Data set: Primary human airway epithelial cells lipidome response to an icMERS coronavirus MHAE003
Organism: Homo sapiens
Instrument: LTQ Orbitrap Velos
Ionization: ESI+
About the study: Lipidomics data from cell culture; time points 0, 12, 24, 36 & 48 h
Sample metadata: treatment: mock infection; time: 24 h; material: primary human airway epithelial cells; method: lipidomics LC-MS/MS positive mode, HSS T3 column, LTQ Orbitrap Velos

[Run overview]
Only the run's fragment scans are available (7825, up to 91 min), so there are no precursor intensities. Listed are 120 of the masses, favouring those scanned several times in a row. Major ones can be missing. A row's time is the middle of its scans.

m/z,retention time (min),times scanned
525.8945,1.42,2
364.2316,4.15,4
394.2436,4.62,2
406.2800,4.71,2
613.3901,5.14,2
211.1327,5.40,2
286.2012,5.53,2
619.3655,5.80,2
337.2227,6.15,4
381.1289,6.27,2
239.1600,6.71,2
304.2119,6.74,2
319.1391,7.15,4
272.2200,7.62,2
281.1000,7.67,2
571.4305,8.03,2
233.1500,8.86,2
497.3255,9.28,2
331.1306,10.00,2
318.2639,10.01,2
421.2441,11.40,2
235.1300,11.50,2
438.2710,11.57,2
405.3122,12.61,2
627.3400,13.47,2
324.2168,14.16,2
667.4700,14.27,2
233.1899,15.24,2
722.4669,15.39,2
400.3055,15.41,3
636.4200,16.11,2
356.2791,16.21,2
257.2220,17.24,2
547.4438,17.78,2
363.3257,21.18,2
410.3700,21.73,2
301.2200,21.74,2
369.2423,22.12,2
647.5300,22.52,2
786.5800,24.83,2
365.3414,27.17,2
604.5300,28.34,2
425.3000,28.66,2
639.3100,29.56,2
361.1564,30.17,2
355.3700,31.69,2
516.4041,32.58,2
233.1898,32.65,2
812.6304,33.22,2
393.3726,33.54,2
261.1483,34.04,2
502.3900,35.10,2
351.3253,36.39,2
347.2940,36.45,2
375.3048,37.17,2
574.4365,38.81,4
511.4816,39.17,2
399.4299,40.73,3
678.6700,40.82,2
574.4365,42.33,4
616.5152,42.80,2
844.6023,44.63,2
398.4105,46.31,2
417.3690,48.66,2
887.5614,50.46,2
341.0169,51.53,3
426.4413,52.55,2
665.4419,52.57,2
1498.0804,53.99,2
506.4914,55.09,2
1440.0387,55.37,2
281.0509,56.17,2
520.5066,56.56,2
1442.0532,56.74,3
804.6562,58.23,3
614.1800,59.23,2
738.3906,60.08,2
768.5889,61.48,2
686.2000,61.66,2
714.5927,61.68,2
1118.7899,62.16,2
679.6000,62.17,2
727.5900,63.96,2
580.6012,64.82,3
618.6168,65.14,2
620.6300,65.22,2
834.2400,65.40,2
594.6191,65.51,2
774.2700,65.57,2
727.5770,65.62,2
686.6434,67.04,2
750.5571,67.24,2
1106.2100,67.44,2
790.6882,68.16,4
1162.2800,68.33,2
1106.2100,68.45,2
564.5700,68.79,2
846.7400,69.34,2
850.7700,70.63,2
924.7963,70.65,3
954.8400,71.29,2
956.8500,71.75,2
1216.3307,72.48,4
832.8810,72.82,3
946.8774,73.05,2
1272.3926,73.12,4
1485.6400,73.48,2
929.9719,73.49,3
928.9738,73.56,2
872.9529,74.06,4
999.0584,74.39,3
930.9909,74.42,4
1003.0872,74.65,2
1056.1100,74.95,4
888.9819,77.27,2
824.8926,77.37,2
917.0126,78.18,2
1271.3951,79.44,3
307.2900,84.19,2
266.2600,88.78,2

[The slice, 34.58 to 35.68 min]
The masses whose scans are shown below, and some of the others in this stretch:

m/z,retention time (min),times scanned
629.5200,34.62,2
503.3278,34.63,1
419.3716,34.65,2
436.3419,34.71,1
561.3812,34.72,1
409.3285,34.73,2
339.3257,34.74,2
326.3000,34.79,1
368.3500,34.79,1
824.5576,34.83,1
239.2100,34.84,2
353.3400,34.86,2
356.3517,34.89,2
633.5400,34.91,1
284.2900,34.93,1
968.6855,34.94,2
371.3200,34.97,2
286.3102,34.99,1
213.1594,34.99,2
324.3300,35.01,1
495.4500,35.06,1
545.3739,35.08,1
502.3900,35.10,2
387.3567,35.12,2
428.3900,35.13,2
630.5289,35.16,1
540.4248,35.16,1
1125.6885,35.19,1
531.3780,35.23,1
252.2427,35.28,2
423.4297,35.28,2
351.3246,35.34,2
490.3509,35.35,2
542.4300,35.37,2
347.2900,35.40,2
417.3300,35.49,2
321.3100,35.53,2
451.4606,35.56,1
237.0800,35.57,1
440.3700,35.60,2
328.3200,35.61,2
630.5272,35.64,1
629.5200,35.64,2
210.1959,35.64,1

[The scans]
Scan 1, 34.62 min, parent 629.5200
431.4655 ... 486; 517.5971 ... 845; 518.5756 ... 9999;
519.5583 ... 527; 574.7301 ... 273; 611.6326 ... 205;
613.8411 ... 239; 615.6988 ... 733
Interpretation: Reads as inorganic or metal-containing ion. This scan alone may not settle the call. Estimated probability 0.75.

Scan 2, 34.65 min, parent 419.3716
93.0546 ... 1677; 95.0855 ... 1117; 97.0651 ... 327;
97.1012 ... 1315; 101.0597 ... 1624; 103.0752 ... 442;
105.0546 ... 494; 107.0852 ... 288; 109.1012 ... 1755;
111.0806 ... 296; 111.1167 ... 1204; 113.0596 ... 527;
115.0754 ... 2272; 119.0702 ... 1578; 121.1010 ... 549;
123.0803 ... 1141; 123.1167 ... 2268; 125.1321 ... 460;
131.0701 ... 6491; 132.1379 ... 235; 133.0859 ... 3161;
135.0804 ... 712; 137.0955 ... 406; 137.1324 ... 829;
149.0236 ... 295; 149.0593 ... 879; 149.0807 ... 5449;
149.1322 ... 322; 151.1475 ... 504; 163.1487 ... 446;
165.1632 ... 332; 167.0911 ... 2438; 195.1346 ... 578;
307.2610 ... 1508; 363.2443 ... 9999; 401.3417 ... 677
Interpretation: C24H51O5+; most likely C24H50O5 as [M+H]+. No structure assigned. Estimated probability 0.81.
Annotated peaks:
- 93.0546 C3H9O3+
- 95.0855 C7H11+
- 97.1012 C7H13+
- 101.0597 C5H9O2+
- 103.0752 C5H11O2+
- 105.0546 C4H9O3+
- 109.1012 C8H13+
- 111.1167 C8H15+
- 113.0596 C6H9O2+
- 115.0754 C6H11O2+
- 119.0702 C5H11O3+
- 121.1010 C9H13+
- 123.0803 C8H11O+
- 123.1167 C9H15+
- 125.1321 C9H17+
- 131.0701 C6H11O3+
- 135.0804 C9H11O+
- 137.0955 C9H13O+
- 137.1324 C10H17+
- 149.0807 C6H13O4+
- 151.1475 C11H19+
- 163.1487 C12H19+
- 167.0911 C6H15O5+
Structure candidates for C24H50O5 [M+H]+, most likely first:
- 19% CC(C)CCCCCCCCCCCCCCCOCC(O)COCC(O)CO
- 9% 3-(2-hydroxy-3-octadecoxypropoxy)propane-1,2-diol, CCCCCCCCCCCCCCCCCCOCC(O)COCC(O)CO
- 72% other

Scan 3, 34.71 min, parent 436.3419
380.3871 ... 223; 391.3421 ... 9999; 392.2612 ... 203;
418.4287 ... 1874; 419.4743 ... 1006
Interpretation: Ion formula probably C26H46NO4+. Estimated probability 0.75.
Annotated peaks:
- 391.3421 C25H45NO2+•

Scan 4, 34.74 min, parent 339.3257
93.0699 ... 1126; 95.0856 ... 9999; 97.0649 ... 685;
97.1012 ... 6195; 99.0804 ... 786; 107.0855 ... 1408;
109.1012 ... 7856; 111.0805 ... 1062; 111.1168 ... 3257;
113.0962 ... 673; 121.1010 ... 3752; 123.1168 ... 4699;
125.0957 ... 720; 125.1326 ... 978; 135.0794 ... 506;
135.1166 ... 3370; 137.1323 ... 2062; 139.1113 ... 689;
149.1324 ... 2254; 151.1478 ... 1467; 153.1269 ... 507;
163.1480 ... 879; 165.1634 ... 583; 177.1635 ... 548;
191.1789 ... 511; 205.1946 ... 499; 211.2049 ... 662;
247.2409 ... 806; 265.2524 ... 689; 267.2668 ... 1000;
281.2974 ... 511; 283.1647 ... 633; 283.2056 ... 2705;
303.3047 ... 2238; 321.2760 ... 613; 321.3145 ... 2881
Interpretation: The ion is C22H43O2+. Estimated probability 0.98.
Annotated peaks:
- 93.0699 C7H9+
- 95.0856 C7H11+
- 97.0649 C6H9O+
- 97.1012 C7H13+
- 99.0804 C6H11O+
- 107.0855 C8H11+
- 109.1012 C8H13+
- 111.0805 C7H11O+
- 111.1168 C8H15+
- 113.0962 C7H13O+
- 121.1010 C9H13+
- 123.1168 C9H15+
- 125.0957 C8H13O+
- 125.1326 C9H17+
- 135.1166 C10H15+
- 137.1323 C10H17+
- 139.1113 C9H15O+
- 149.1324 C11H17+
- 151.1478 C11H19+
- 153.1269 C10H17O+
- 163.1480 C12H19+
- 165.1634 C12H21+
- 177.1635 C13H21+
- 211.2049 C14H27O+
- 265.2524 C18H33O+ (loss of C4H10O)
- 267.2668 C18H35O+ (loss of C4H8O)
- 303.3047 C22H39+ (loss of 2 H2O)
- 321.3145 C22H41O+ (loss of H2O)

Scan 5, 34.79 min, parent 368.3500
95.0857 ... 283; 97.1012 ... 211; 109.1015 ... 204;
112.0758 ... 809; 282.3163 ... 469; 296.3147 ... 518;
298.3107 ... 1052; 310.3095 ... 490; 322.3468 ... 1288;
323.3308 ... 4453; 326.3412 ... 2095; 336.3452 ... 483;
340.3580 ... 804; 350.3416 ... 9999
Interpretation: Ion formula probably C23H46NO2+. This scan alone may not settle the call. Estimated probability 0.53.
Annotated peaks:
- 282.3163 C19H40N+ (loss of C4H6O2)
- 298.3107 C19H40NO+ (loss of C4H6O)
- 310.3095 C20H40NO+ (loss of C3H6O)
- 322.3468 C22H44N+ (loss of CH2O2)
- 323.3308 C22H43O+ (loss of CH3NO)
- 326.3412 C21H44NO+ (loss of C2H2O)
- 340.3580 C22H46NO+ (loss of CO)
- 350.3416 C23H44NO+ (loss of H2O)

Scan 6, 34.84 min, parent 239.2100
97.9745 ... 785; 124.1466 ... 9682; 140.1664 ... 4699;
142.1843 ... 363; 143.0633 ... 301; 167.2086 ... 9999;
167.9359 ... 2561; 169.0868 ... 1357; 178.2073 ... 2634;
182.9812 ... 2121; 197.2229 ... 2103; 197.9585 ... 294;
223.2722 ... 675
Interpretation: The ion is C14H27N2O+. This scan alone may not settle the call. Much of the strong signal is not assigned to this ion.

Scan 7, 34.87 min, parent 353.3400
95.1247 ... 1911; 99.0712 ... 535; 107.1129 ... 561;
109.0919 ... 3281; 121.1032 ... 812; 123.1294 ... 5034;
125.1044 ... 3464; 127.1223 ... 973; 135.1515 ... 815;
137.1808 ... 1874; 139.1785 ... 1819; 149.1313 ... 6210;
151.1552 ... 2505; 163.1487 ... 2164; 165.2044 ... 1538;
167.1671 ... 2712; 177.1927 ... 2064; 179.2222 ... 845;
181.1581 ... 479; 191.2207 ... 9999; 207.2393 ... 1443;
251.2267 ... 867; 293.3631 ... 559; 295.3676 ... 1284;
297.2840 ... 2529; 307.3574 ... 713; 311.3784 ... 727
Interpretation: The ion is C23H45O2+. This scan alone may not settle the call. Much of the strong signal is not assigned to this ion.

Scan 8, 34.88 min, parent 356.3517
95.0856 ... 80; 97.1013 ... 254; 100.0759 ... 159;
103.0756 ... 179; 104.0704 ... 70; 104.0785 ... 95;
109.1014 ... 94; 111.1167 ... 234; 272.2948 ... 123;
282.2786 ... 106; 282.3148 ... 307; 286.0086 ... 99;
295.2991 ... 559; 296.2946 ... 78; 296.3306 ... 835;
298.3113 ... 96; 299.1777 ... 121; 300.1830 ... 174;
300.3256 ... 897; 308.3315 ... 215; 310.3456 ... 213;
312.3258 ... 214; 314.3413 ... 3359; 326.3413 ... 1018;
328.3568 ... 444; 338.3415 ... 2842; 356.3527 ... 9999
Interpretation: C22H46NO2+; most likely C22H45NO2 as [M+H]+. No structure assigned. Estimated probability 0.97.
Annotated peaks:
- 97.1013 C7H13+
- 100.0759 C5H10NO+
- 103.0756 C5H11O2+
- 111.1167 C8H15+
- 282.3148 C19H40N+ (loss of C3H6O2)
- 295.2991 C20H39O+ (loss of C2H7NO)
- 296.3306 C20H42N+ (loss of C2H4O2)
- 300.3256 C19H42NO+ (loss of C3H4O)
- 308.3315 C21H42N+ (loss of CH4O2)
- 310.3456 C21H44N+ (loss of CH2O2)
- 312.3258 C20H42NO+ (loss of C2H4O)
- 314.3413 C20H44NO+ (loss of C2H2O)
- 326.3413 C21H44NO+ (loss of CH2O)
- 328.3568 C21H46NO+ (loss of CO)
- 338.3415 C22H44NO+ (loss of H2O)
- 356.3527 precursor

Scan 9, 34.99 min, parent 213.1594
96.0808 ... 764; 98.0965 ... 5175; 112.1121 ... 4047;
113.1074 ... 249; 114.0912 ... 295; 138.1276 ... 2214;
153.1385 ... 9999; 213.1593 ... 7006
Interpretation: C11H21N2O2+; most likely C11H20N2O2 as [M+H]+. No structure assigned. Estimated probability 0.90.
Annotated peaks:
- 96.0808 C6H10N+
- 98.0965 C6H12N+
- 112.1121 C7H14N+
- 138.1276 C9H16N+ (loss of C2H5NO2)
- 153.1385 C9H17N2+ (loss of C2H4O2)
- 213.1593 precursor

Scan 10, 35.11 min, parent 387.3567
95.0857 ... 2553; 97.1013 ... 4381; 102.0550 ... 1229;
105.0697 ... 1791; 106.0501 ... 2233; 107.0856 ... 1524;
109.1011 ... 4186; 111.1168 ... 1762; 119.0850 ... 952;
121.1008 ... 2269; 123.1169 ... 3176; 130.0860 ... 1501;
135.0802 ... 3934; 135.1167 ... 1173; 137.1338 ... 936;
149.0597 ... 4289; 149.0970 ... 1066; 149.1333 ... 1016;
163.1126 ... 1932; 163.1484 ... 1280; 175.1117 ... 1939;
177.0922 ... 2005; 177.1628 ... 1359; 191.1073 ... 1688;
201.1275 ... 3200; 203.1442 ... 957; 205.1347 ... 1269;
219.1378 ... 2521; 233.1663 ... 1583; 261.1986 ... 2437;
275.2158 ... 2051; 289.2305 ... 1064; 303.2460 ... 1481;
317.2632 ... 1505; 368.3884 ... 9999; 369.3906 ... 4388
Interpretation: Fragments with one fitting formula: 163.1484 C12H19+, 163.1126 C11H15O+, 149.1333 C11H17+, 149.0970 C10H13O+, 135.1167 C10H15+, 123.1169 C9H15+, 121.1008 C9H13+, 119.0850 C9H11+, 111.1168 C8H15+, 109.1011 C8H13+, 107.0856 C8H11+, 106.0501 C3H8NO3+, 105.0697 C8H9+, 102.0550 C4H8NO2+, 97.1013 C7H13+, 95.0857 C7H11+. Formula: undetermined. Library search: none.

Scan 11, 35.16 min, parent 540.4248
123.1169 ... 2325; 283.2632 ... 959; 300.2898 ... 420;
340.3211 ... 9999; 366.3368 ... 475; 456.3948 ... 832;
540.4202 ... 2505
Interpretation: C31H58NO6+; most likely C31H57NO6 as [M+H]+. No structure assigned. Estimated probability 0.92. Class: Fatty Acyls.
Annotated peaks:
- 123.1169 C9H15+
- 283.2632 C18H35O2+
- 300.2898 C18H38NO2+
- 340.3211 C21H42NO2+
- 366.3368 C23H44NO2+
- 540.4202 precursor
Structure candidates for C31H57NO6 [M+H]+, most likely first:
- 22% CCCCCCCCCCCCCCCC(=O)OCCN1C(C)(C)CC(OC(=O)CCC(=O)O)CC1(C)C (in silico)
- 78% other

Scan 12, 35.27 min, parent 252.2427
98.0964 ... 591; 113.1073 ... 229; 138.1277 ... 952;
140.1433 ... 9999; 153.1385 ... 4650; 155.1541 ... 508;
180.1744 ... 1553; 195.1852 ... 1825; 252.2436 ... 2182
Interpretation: C15H30N3+; most likely C15H29N3 as [M+H]+. No structure assigned. Estimated probability 0.98.
Annotated peaks:
- 98.0964 C6H12N+
- 138.1277 C9H16N+
- 140.1433 C9H18N+
- 153.1385 C9H17N2+ (loss of C6H13N)
- 155.1541 C9H19N2+ (loss of C6H11N)
- 180.1744 C12H22N+ (loss of C3H8N2)
- 195.1852 C12H23N2+ (loss of C3H7N)
- 252.2436 precursor

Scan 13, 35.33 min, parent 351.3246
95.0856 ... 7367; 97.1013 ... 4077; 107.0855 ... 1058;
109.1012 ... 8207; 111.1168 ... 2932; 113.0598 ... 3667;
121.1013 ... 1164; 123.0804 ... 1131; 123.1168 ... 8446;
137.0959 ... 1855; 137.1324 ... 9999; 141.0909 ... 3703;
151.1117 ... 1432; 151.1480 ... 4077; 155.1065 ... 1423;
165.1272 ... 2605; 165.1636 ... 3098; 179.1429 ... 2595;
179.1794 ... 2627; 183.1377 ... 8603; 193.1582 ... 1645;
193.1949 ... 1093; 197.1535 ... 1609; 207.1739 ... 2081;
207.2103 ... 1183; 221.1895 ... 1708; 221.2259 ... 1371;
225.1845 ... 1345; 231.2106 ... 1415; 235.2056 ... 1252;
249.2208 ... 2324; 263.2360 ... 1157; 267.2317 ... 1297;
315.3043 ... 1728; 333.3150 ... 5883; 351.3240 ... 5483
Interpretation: The ion is C23H43O2+. Estimated probability 0.98.
Annotated peaks:
- 95.0856 C7H11+
- 97.1013 C7H13+
- 107.0855 C8H11+
- 109.1012 C8H13+
- 111.1168 C8H15+
- 113.0598 C6H9O2+
- 121.1013 C9H13+
- 123.0804 C8H11O+
- 123.1168 C9H15+
- 137.0959 C9H13O+
- 137.1324 C10H17+
- 141.0909 C8H13O2+
- 151.1117 C10H15O+
- 151.1480 C11H19+
- 155.1065 C9H15O2+
- 165.1272 C11H17O+
- 165.1636 C12H21+
- 179.1429 C12H19O+
- 179.1794 C13H23+
- 183.1377 C11H19O2+
- 193.1582 C13H21O+
- 193.1949 C14H25+
- 197.1535 C12H21O2+
- 207.1739 C14H23O+
- 207.2103 C15H27+
- 221.1895 C15H25O+
- 221.2259 C16H29+
- 225.1845 C14H25O2+
- 235.2056 C16H27O+
- 249.2208 C17H29O+
- 263.2360 C18H31O+ (loss of C5H12O)
- 267.2317 C17H31O2+ (loss of C6H12)
- 315.3043 C23H39+ (loss of 2 H2O)
- 333.3150 C23H41O+ (loss of H2O)
- 351.3240 precursor

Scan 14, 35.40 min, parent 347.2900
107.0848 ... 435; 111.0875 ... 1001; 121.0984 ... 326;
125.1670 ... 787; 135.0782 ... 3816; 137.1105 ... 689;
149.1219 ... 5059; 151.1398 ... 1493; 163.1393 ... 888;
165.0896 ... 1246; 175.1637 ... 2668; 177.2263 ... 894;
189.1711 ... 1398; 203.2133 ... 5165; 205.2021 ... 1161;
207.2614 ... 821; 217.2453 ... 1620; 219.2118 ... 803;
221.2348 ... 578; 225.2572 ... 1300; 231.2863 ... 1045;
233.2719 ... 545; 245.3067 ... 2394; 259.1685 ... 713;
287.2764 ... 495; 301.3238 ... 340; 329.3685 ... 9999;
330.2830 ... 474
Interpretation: Ion formula probably C21H40NaO2+. This ion alone may not settle the call. Much of the strong signal is not assigned to this ion.

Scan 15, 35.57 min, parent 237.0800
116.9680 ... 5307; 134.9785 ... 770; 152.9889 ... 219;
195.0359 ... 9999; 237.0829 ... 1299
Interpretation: Reads as inorganic or metal-containing ion. Estimated probability 0.93.

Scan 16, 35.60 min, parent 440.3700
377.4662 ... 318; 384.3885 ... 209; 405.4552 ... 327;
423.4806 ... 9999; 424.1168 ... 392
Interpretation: Ion formula probably C26H50NO4+. This scan alone may not settle the call. Much of the strong signal is not assigned to this ion.

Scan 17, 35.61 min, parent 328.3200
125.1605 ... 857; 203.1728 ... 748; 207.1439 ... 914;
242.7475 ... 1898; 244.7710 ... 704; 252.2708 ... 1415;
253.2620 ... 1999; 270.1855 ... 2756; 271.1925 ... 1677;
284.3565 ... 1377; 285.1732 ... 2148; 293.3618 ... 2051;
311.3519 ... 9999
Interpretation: The ion is C20H42NO2+. Much of the strong signal is not assigned to this ion.

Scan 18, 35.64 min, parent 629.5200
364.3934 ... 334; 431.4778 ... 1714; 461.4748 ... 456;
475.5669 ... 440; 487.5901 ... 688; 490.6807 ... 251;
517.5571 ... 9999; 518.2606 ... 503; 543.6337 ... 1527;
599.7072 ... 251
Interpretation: Reads as inorganic or metal-containing ion. Estimated probability 0.80.

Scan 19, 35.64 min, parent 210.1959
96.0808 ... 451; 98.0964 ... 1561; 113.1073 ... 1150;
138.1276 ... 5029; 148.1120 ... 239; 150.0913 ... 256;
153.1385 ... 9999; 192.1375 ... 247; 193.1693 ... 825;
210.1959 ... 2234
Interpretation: C12H24N3+; most likely C12H23N3 as [M+H]+. No structure assigned. Estimated probability 0.85.
Annotated peaks:
- 96.0808 C6H10N+
- 98.0964 C6H12N+
- 113.1073 C6H13N2+ (loss of C6H11N)
- 138.1276 C9H16N+ (loss of C3H8N2)
- 153.1385 C9H17N2+ (loss of C3H7N)
- 193.1693 C12H21N2+ (loss of NH3)
- 210.1959 precursor

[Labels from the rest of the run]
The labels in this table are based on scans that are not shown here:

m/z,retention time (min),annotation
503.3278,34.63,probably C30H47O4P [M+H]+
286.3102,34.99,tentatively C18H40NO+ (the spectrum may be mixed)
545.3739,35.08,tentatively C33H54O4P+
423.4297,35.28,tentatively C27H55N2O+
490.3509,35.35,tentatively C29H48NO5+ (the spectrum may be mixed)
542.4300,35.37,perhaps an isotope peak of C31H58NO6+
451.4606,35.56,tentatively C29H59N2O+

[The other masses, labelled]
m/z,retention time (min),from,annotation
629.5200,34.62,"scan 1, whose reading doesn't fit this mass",unknown
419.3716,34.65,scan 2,probably C24H50O5 [M+H]+
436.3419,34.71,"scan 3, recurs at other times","tentatively C26H46NO4+ (perhaps background, or a peak's tail)"
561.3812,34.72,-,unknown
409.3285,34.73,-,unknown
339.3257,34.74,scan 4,C22H43O2+
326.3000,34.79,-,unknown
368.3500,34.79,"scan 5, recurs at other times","tentatively C23H46NO2+ (perhaps background, or a peak's tail)"
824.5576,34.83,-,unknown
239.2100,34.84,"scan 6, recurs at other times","probably C14H27N2O+ (the spectrum may be mixed) (perhaps background, or a peak's tail)"
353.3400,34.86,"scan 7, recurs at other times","probably C23H45O2+ (the spectrum may be mixed) (perhaps background, or a peak's tail)"
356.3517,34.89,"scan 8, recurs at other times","probably C22H45NO2 [M+H]+ (perhaps background, or a peak's tail)"
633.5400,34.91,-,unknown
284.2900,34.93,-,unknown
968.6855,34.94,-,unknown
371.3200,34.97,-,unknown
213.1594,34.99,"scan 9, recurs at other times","probably C11H20N2O2 [M+H]+ (perhaps background, or a peak's tail)"
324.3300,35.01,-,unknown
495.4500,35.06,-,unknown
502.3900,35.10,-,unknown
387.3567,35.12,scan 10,unknown
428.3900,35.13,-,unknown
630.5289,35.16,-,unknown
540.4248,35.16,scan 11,probably C31H57NO6 [M+H]+
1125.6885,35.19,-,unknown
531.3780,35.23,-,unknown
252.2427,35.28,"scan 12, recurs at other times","probably C15H29N3 [M+H]+ (perhaps background, or a peak's tail)"
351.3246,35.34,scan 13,C23H43O2+
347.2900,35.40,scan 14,tentatively C21H40NaO2+ (the spectrum may be mixed)
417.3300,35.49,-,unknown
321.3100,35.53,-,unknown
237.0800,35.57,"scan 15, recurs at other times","probably an inorganic or metal-containing ion (perhaps background, or a peak's tail)"
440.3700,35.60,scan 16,tentatively C26H50NO4+ (the spectrum may be mixed)
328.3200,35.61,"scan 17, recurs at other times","probably C20H42NO2+ (the spectrum may be mixed) (perhaps background, or a peak's tail)"
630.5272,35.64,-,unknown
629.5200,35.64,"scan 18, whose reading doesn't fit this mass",unknown
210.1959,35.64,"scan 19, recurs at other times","probably C12H23N3 [M+H]+ (perhaps background, or a peak's tail)"